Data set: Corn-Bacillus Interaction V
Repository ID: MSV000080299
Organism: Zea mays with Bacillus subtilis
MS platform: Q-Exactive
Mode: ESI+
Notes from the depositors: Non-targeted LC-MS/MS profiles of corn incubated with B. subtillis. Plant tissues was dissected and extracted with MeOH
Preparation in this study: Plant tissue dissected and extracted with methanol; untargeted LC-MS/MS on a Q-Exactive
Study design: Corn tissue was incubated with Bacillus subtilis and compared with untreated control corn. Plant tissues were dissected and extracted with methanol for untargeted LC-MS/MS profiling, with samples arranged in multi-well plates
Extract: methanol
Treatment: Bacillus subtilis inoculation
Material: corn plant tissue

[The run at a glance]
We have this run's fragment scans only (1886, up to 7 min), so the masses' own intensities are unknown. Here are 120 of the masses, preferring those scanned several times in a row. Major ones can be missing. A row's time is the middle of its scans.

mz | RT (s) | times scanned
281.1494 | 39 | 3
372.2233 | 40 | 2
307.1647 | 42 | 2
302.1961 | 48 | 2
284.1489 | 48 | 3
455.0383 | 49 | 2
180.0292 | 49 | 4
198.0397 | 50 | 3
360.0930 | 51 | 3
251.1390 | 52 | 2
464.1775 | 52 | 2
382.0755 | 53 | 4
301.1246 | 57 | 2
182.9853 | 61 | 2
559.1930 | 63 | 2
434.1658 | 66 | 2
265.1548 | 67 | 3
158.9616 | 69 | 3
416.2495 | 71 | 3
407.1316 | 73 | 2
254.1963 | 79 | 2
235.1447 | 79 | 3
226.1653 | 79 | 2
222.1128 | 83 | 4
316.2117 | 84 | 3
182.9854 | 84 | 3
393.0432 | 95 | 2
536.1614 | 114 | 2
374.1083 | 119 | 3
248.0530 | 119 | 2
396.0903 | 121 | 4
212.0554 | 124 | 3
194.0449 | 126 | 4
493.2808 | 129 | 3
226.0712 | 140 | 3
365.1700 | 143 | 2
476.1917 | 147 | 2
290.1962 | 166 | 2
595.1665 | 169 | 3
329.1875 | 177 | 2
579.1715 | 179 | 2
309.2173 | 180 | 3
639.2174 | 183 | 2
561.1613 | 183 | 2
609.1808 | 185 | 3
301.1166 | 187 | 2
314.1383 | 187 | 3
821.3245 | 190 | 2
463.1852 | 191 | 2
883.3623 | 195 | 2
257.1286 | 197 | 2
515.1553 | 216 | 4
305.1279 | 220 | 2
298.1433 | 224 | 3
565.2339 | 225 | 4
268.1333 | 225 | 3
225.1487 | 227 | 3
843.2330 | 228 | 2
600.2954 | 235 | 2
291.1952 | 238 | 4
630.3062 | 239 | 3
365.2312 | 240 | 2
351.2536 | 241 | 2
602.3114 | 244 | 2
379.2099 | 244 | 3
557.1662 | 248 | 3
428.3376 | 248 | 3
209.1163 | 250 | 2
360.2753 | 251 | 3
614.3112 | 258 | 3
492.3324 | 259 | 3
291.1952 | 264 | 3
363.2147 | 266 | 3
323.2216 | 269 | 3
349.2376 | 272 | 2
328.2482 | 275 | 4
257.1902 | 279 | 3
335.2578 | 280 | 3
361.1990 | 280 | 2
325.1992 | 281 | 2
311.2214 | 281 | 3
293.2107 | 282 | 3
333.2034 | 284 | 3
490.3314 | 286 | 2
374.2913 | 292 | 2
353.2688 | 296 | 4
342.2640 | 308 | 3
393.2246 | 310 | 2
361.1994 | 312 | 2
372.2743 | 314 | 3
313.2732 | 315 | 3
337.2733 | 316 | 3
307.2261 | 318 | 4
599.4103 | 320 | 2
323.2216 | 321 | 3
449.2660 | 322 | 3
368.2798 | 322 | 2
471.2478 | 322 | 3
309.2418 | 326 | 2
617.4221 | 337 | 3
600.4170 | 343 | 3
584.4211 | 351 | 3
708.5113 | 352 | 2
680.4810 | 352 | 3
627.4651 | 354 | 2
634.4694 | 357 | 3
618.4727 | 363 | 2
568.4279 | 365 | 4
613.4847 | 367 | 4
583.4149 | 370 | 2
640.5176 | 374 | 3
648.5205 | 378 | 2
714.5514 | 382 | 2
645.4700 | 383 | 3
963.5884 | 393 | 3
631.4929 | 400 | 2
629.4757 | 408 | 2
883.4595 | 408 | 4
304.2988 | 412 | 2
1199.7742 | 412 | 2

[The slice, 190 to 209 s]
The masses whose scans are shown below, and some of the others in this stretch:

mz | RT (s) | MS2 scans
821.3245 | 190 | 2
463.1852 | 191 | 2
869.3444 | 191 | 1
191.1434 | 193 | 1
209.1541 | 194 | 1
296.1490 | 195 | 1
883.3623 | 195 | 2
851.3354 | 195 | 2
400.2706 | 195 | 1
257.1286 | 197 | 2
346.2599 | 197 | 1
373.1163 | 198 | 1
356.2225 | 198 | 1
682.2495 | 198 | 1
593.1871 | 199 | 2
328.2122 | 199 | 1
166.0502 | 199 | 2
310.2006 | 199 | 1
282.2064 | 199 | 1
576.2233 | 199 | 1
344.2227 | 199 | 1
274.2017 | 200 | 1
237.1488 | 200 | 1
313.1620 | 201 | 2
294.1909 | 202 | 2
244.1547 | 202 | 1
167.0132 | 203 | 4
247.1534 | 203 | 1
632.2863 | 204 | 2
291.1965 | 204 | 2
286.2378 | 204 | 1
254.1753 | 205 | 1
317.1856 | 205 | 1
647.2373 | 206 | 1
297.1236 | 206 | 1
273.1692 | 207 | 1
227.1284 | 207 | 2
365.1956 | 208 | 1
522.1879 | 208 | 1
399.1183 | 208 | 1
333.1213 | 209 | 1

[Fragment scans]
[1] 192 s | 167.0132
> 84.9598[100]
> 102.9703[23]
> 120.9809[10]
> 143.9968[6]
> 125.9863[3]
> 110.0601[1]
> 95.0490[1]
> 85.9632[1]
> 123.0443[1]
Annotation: Reads as inorganic or metal-containing ion.

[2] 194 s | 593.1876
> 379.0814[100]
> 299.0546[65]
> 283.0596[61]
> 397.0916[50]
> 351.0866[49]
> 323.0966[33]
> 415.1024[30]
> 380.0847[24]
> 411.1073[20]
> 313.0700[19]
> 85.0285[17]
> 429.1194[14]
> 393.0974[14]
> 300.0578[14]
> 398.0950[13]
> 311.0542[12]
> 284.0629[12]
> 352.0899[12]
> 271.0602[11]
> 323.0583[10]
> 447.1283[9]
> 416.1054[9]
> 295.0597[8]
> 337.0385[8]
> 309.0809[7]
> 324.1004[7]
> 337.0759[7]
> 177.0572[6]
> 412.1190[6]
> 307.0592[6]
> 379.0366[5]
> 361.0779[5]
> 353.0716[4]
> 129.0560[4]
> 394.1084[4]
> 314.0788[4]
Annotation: C28H33O14+; most likely C28H32O14 as [M+H]+. No structure assigned.
Peaks: 447.1283: C22H23O10+; 429.1194: C22H21O9+; 415.1024: C21H19O9+; 411.1073: C22H19O8+; 397.0916: C21H17O8+; 361.0779: C14H17O11+; 353.0716: C12H17O12+; 351.0866: C20H15O6+; 337.0759: C12H17O11+; 337.0385: C11H13O12+; 323.0966: C12H19O10+; 313.0700: C17H13O6+; 311.0542: C17H11O6+; 309.0809: C11H17O10+; 307.0592: C18H11O5+; 299.0546: C16H11O6+; 295.0597: C17H11O5+; 283.0596: C16H11O5+; 271.0602: C15H11O5+; 85.0285: C4H5O2+

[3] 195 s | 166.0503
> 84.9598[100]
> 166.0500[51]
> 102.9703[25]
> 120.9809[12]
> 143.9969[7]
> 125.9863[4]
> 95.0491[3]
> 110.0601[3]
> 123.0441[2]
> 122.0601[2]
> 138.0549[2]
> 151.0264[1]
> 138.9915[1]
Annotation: Likely calcium adduct ion: CaC2H12N3O3+.

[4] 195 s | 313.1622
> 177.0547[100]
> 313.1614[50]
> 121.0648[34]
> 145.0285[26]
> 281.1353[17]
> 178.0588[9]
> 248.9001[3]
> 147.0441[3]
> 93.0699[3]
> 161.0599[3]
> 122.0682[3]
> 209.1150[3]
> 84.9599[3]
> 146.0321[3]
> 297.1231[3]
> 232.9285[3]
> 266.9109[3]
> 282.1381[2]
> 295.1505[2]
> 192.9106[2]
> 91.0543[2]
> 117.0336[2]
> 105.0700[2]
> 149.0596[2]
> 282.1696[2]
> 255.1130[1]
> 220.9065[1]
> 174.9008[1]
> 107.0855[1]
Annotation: Ion formula probably C14H26NaO6+.

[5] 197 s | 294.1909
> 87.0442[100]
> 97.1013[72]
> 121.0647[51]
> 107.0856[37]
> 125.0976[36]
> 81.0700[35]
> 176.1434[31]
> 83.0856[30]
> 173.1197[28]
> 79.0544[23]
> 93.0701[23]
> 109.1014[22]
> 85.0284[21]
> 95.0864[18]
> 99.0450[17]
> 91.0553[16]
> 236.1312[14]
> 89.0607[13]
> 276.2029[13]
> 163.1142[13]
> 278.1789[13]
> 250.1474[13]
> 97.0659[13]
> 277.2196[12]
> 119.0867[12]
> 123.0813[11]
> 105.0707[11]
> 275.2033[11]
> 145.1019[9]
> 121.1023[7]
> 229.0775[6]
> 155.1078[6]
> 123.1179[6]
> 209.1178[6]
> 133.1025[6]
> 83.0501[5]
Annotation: Ion formula probably C13H28NO6+.
Peaks: 209.1178: C12H17O3+; 176.1434: C12H18N+; 173.1197: C12H15N+•; 145.1019: C11H13+; 123.0813: C8H11O+; 121.0647: C8H9O+; 109.1014: C8H13+; 107.0856: C8H11+; 105.0707: C8H9+; 99.0450: C5H7O2+; 97.1013: C7H13+; 95.0864: C7H11+; 93.0701: C7H9+; 87.0442: C4H7O2+; 85.0284: C4H5O2+; 83.0856: C6H11+; 83.0501: C5H7O+; 81.0700: C6H9+; 79.0544: C6H7+

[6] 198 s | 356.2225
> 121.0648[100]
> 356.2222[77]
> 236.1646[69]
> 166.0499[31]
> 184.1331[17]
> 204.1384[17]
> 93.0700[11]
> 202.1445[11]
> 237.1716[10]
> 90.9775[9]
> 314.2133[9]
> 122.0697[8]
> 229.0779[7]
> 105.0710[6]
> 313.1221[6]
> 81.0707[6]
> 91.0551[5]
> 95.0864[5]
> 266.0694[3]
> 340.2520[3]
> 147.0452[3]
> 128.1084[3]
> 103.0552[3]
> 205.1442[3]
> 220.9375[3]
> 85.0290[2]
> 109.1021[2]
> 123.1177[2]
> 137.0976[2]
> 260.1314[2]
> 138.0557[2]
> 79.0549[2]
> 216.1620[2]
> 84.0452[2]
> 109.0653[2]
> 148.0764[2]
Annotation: Ion formula C22H30NO3+; adduct and structure open.
Peaks: 356.2222: precursor; 237.1716: C14H23NO2+•; 236.1646: C14H22NO2+; 204.1384: C13H18NO+; 202.1445: C10H20NO3+; 184.1331: C10H18NO2+; 166.0499: C8H8NO3+; 121.0648: C8H9O+; 95.0864: C7H11+; 93.0700: C7H9+; 91.0551: C7H7+; 81.0707: C6H9+

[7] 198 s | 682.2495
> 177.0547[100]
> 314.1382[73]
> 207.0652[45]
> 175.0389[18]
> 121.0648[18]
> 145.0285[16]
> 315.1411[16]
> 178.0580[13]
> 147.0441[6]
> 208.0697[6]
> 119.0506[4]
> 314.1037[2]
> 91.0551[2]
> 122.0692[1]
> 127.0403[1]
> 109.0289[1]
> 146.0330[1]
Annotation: Ion formula probably C35H40NO13+.
Peaks: 314.1382: C18H20NO4+; 207.0652: C11H11O4+; 177.0547: C10H9O3+; 175.0389: C10H7O3+; 147.0441: C9H7O2+; 145.0285: C9H5O2+; 121.0648: C8H9O+

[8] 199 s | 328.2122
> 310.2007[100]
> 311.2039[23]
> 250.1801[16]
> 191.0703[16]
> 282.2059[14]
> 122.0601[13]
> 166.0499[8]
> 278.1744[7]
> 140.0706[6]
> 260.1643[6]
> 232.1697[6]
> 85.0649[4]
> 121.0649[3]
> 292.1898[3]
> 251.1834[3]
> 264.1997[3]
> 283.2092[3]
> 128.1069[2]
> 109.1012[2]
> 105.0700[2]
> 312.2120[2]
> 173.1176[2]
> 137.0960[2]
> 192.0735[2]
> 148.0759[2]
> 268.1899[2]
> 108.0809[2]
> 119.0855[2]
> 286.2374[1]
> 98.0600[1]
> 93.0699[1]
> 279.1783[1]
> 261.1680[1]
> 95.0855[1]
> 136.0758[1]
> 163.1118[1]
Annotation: Ion formula C17H30NO5+; adduct and structure open.
Peaks: 310.2007: C17H28NO4+; 282.2059: C16H28NO3+; 278.1744: C16H24NO3+; 260.1643: C16H22NO2+; 250.1801: C15H24NO2+; 232.1697: C15H22NO+; 166.0499: C8H8NO3+; 140.0706: C7H10NO2+; 122.0601: C7H8NO+

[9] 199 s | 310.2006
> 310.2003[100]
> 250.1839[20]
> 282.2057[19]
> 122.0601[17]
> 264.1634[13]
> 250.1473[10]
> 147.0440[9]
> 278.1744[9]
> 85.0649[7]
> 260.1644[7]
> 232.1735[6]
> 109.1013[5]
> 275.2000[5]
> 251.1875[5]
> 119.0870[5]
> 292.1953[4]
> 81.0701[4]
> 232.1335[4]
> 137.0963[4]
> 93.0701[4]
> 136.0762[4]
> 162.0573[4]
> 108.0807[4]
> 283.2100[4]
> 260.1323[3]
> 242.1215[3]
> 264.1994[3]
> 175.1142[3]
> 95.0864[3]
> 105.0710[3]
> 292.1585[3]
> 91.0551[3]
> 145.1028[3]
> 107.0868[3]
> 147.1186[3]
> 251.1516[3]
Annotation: Ion formula probably C17H28NO4+.

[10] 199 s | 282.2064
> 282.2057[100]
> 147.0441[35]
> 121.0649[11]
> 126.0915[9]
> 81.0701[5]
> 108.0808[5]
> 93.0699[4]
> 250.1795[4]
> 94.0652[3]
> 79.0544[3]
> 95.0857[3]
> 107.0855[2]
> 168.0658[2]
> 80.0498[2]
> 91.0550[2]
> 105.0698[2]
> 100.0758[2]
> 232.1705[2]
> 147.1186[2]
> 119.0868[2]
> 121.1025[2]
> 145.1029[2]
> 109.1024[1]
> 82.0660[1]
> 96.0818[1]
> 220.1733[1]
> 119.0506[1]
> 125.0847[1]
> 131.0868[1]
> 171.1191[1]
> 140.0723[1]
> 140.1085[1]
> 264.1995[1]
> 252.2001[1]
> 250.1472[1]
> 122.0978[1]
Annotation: Ion formula probably C16H28NO3+.
Peaks: 282.2057: precursor; 250.1795: C15H24NO2+; 232.1705: C15H22NO+; 168.0658: C8H10NO3+; 147.0441: C9H7O2+; 126.0915: C7H12NO+; 121.0649: C8H9O+; 108.0808: C7H10N+; 107.0855: C8H11+; 105.0698: C8H9+; 100.0758: C5H10NO+; 96.0818: C6H10N+; 95.0857: C7H11+; 94.0652: C6H8N+; 93.0699: C7H9+; 91.0550: C7H7+; 82.0660: C5H8N+; 81.0701: C6H9+; 80.0498: C5H6N+; 79.0544: C6H7+

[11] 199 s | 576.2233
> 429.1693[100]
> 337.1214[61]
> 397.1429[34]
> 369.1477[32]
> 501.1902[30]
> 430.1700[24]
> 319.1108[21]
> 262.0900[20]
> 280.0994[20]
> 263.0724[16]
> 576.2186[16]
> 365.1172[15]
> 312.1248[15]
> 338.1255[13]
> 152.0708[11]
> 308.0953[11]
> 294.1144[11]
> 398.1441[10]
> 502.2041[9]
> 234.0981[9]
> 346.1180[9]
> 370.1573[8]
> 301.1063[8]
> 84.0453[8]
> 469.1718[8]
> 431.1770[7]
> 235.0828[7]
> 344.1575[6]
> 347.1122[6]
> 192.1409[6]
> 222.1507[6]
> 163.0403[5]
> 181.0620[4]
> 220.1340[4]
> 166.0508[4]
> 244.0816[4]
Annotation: Precursor loses C2H5NO2 to 501.1902. Low-mass fragments fit 152.0708 C8H10NO2+, 84.0453 C4H6NO+.

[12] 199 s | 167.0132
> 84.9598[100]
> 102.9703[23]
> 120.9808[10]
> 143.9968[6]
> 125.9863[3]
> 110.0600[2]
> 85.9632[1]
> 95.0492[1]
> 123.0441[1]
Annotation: Reads as inorganic or metal-containing ion.

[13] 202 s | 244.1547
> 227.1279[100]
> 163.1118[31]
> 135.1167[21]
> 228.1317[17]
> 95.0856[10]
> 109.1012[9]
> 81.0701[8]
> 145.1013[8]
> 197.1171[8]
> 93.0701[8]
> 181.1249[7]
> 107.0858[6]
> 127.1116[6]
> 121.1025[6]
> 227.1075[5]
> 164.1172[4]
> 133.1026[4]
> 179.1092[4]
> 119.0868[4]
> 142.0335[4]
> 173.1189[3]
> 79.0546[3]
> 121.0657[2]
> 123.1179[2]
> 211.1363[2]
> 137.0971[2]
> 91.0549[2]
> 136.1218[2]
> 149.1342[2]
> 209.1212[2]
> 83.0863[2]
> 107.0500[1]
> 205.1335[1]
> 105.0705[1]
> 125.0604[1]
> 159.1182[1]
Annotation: C12H22NO4+; most likely C12H18O4 as [M+NH4]+. No structure assigned.
Peaks: 227.1279: C12H19O4+; 197.1171: C11H17O3+; 163.1118: C11H15O+; 145.1013: C11H13+; 135.1167: C10H15+; 127.1116: C8H15O+; 109.1012: C8H13+; 107.0858: C8H11+; 95.0856: C7H11+; 93.0701: C7H9+; 81.0701: C6H9+

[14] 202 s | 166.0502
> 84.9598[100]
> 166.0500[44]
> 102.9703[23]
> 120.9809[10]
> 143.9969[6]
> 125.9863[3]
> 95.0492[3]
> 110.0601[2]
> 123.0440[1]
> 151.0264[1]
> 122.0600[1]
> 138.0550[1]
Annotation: Ion formula probably C8H8NO3+. May be an in-source fragment. Some main peaks are unassigned, so the spectrum may be mixed.

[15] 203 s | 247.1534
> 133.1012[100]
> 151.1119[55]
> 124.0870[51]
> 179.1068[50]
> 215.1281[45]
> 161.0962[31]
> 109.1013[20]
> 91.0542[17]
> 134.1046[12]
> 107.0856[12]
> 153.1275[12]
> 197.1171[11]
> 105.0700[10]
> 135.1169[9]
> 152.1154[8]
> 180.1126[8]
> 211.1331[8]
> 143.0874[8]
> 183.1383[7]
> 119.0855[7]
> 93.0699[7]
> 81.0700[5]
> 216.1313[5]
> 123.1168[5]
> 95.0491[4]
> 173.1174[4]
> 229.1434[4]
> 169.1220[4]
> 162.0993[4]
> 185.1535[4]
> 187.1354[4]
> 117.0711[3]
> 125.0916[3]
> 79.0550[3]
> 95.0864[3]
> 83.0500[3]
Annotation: C12H23O5+; most likely C12H22O5 as [M+H]+. No structure assigned.
Structure candidates for C12H22O5 [M+H]+, most likely first: COC(=O)CC(O)CCCCCCCC(=O)O (in silico): 0.06; 3-hydroxydodecanedioic acid, O=C(O)CCCCCCCCC(O)CC(=O)O: 0.05; something else: 0.89
Peaks: 215.1281: C11H19O4+; 211.1331: C12H19O3+; 197.1171: C11H17O3+; 183.1383: C11H19O2+; 179.1068: C11H15O2+; 161.0962: C11H13O+; 153.1275: C10H17O+; 151.1119: C10H15O+; 135.1169: C10H15+; 133.1012: C10H13+; 123.1168: C9H15+; 119.0855: C9H11+; 109.1013: C8H13+; 107.0856: C8H11+; 105.0700: C8H9+; 95.0491: C6H7O+; 93.0699: C7H9+; 91.0542: C7H7+; 81.0700: C6H9+

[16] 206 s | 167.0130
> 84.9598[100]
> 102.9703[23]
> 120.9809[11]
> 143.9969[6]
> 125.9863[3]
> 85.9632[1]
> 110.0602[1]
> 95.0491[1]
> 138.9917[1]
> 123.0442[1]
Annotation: Reads as inorganic or metal-containing ion.

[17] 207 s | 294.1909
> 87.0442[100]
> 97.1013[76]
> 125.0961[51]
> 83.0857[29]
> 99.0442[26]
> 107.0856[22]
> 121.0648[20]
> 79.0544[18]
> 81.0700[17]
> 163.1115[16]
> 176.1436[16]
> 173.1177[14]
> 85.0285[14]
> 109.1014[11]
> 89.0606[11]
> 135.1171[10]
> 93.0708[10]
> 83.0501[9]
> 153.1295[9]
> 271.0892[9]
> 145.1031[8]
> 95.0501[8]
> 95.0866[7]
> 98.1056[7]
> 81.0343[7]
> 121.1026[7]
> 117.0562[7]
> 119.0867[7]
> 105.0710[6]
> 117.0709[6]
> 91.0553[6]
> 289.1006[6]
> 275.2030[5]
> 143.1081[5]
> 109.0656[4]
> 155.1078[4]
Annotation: Ion formula probably C13H28NO6+.
Peaks: 176.1436: C12H18N+; 173.1177: C9H17O3+; 163.1115: C11H15O+; 135.1171: C10H15+; 125.0961: C8H13O+; 121.0648: C8H9O+; 117.0709: C9H9+; 109.1014: C8H13+; 107.0856: C8H11+; 99.0442: C5H7O2+; 97.1013: C7H13+; 95.0501: C6H7O+; 93.0708: C7H9+; 89.0606: C4H9O2+; 87.0442: C4H7O2+; 85.0285: C4H5O2+; 83.0857: C6H11+; 83.0501: C5H7O+; 81.0700: C6H9+; 81.0343: C5H5O+; 79.0544: C6H7+

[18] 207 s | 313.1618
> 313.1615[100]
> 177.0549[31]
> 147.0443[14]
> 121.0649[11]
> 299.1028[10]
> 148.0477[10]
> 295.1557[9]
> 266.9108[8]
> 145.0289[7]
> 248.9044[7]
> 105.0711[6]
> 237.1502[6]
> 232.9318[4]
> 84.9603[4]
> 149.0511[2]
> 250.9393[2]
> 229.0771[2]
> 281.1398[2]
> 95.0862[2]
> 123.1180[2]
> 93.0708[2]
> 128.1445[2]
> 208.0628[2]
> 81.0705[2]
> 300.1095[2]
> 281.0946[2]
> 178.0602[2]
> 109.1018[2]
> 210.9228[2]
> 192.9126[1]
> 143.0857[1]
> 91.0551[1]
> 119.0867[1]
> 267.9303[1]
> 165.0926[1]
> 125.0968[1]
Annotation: Ion formula probably C14H26NaO6+. A better scan would help confirm this.

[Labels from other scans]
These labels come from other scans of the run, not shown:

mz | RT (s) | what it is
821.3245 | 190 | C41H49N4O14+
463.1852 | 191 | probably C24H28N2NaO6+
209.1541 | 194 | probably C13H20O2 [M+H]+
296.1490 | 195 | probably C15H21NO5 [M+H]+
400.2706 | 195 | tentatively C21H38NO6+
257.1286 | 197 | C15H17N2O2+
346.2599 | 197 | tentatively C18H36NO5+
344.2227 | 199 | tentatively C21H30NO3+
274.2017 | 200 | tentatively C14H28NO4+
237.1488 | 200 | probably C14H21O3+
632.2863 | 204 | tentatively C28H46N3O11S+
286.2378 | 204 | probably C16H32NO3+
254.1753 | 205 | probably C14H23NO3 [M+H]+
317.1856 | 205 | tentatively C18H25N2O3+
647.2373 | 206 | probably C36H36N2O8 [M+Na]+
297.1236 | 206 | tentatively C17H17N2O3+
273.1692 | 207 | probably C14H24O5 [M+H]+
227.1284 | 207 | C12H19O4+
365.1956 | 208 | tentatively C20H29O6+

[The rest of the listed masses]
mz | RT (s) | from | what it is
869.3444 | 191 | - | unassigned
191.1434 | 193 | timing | probably [M+H-H2O]+ of the molecule that gives 209.1541 (C13H20O2)
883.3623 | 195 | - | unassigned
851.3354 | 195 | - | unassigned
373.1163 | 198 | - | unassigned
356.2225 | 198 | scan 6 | C22H30NO3+
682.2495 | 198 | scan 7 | tentatively C35H40NO13+
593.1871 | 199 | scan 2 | probably C28H32O14 [M+H]+
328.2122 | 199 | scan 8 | C17H30NO5+
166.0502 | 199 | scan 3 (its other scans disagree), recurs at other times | probably a calcium adduct ion (perhaps background, or a peak's tail)
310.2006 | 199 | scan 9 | tentatively C17H28NO4+
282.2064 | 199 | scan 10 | tentatively C16H28NO3+
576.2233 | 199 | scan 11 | unassigned
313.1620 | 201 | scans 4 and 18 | tentatively C14H26NaO6+
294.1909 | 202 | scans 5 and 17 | tentatively C13H28NO6+
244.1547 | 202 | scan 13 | probably C12H18O4 [M+NH4]+
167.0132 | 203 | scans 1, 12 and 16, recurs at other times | probably an inorganic or metal-containing ion (perhaps background, or a peak's tail)
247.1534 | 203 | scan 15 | probably C12H22O5 [M+H]+
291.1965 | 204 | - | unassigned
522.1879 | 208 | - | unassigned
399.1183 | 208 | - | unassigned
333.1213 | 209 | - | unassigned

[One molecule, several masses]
- At 194 s, 2 masses probably come from one molecule, C13H20O2: 209.1541 [M+H]+ and 191.1434 [M+H-H2O]+.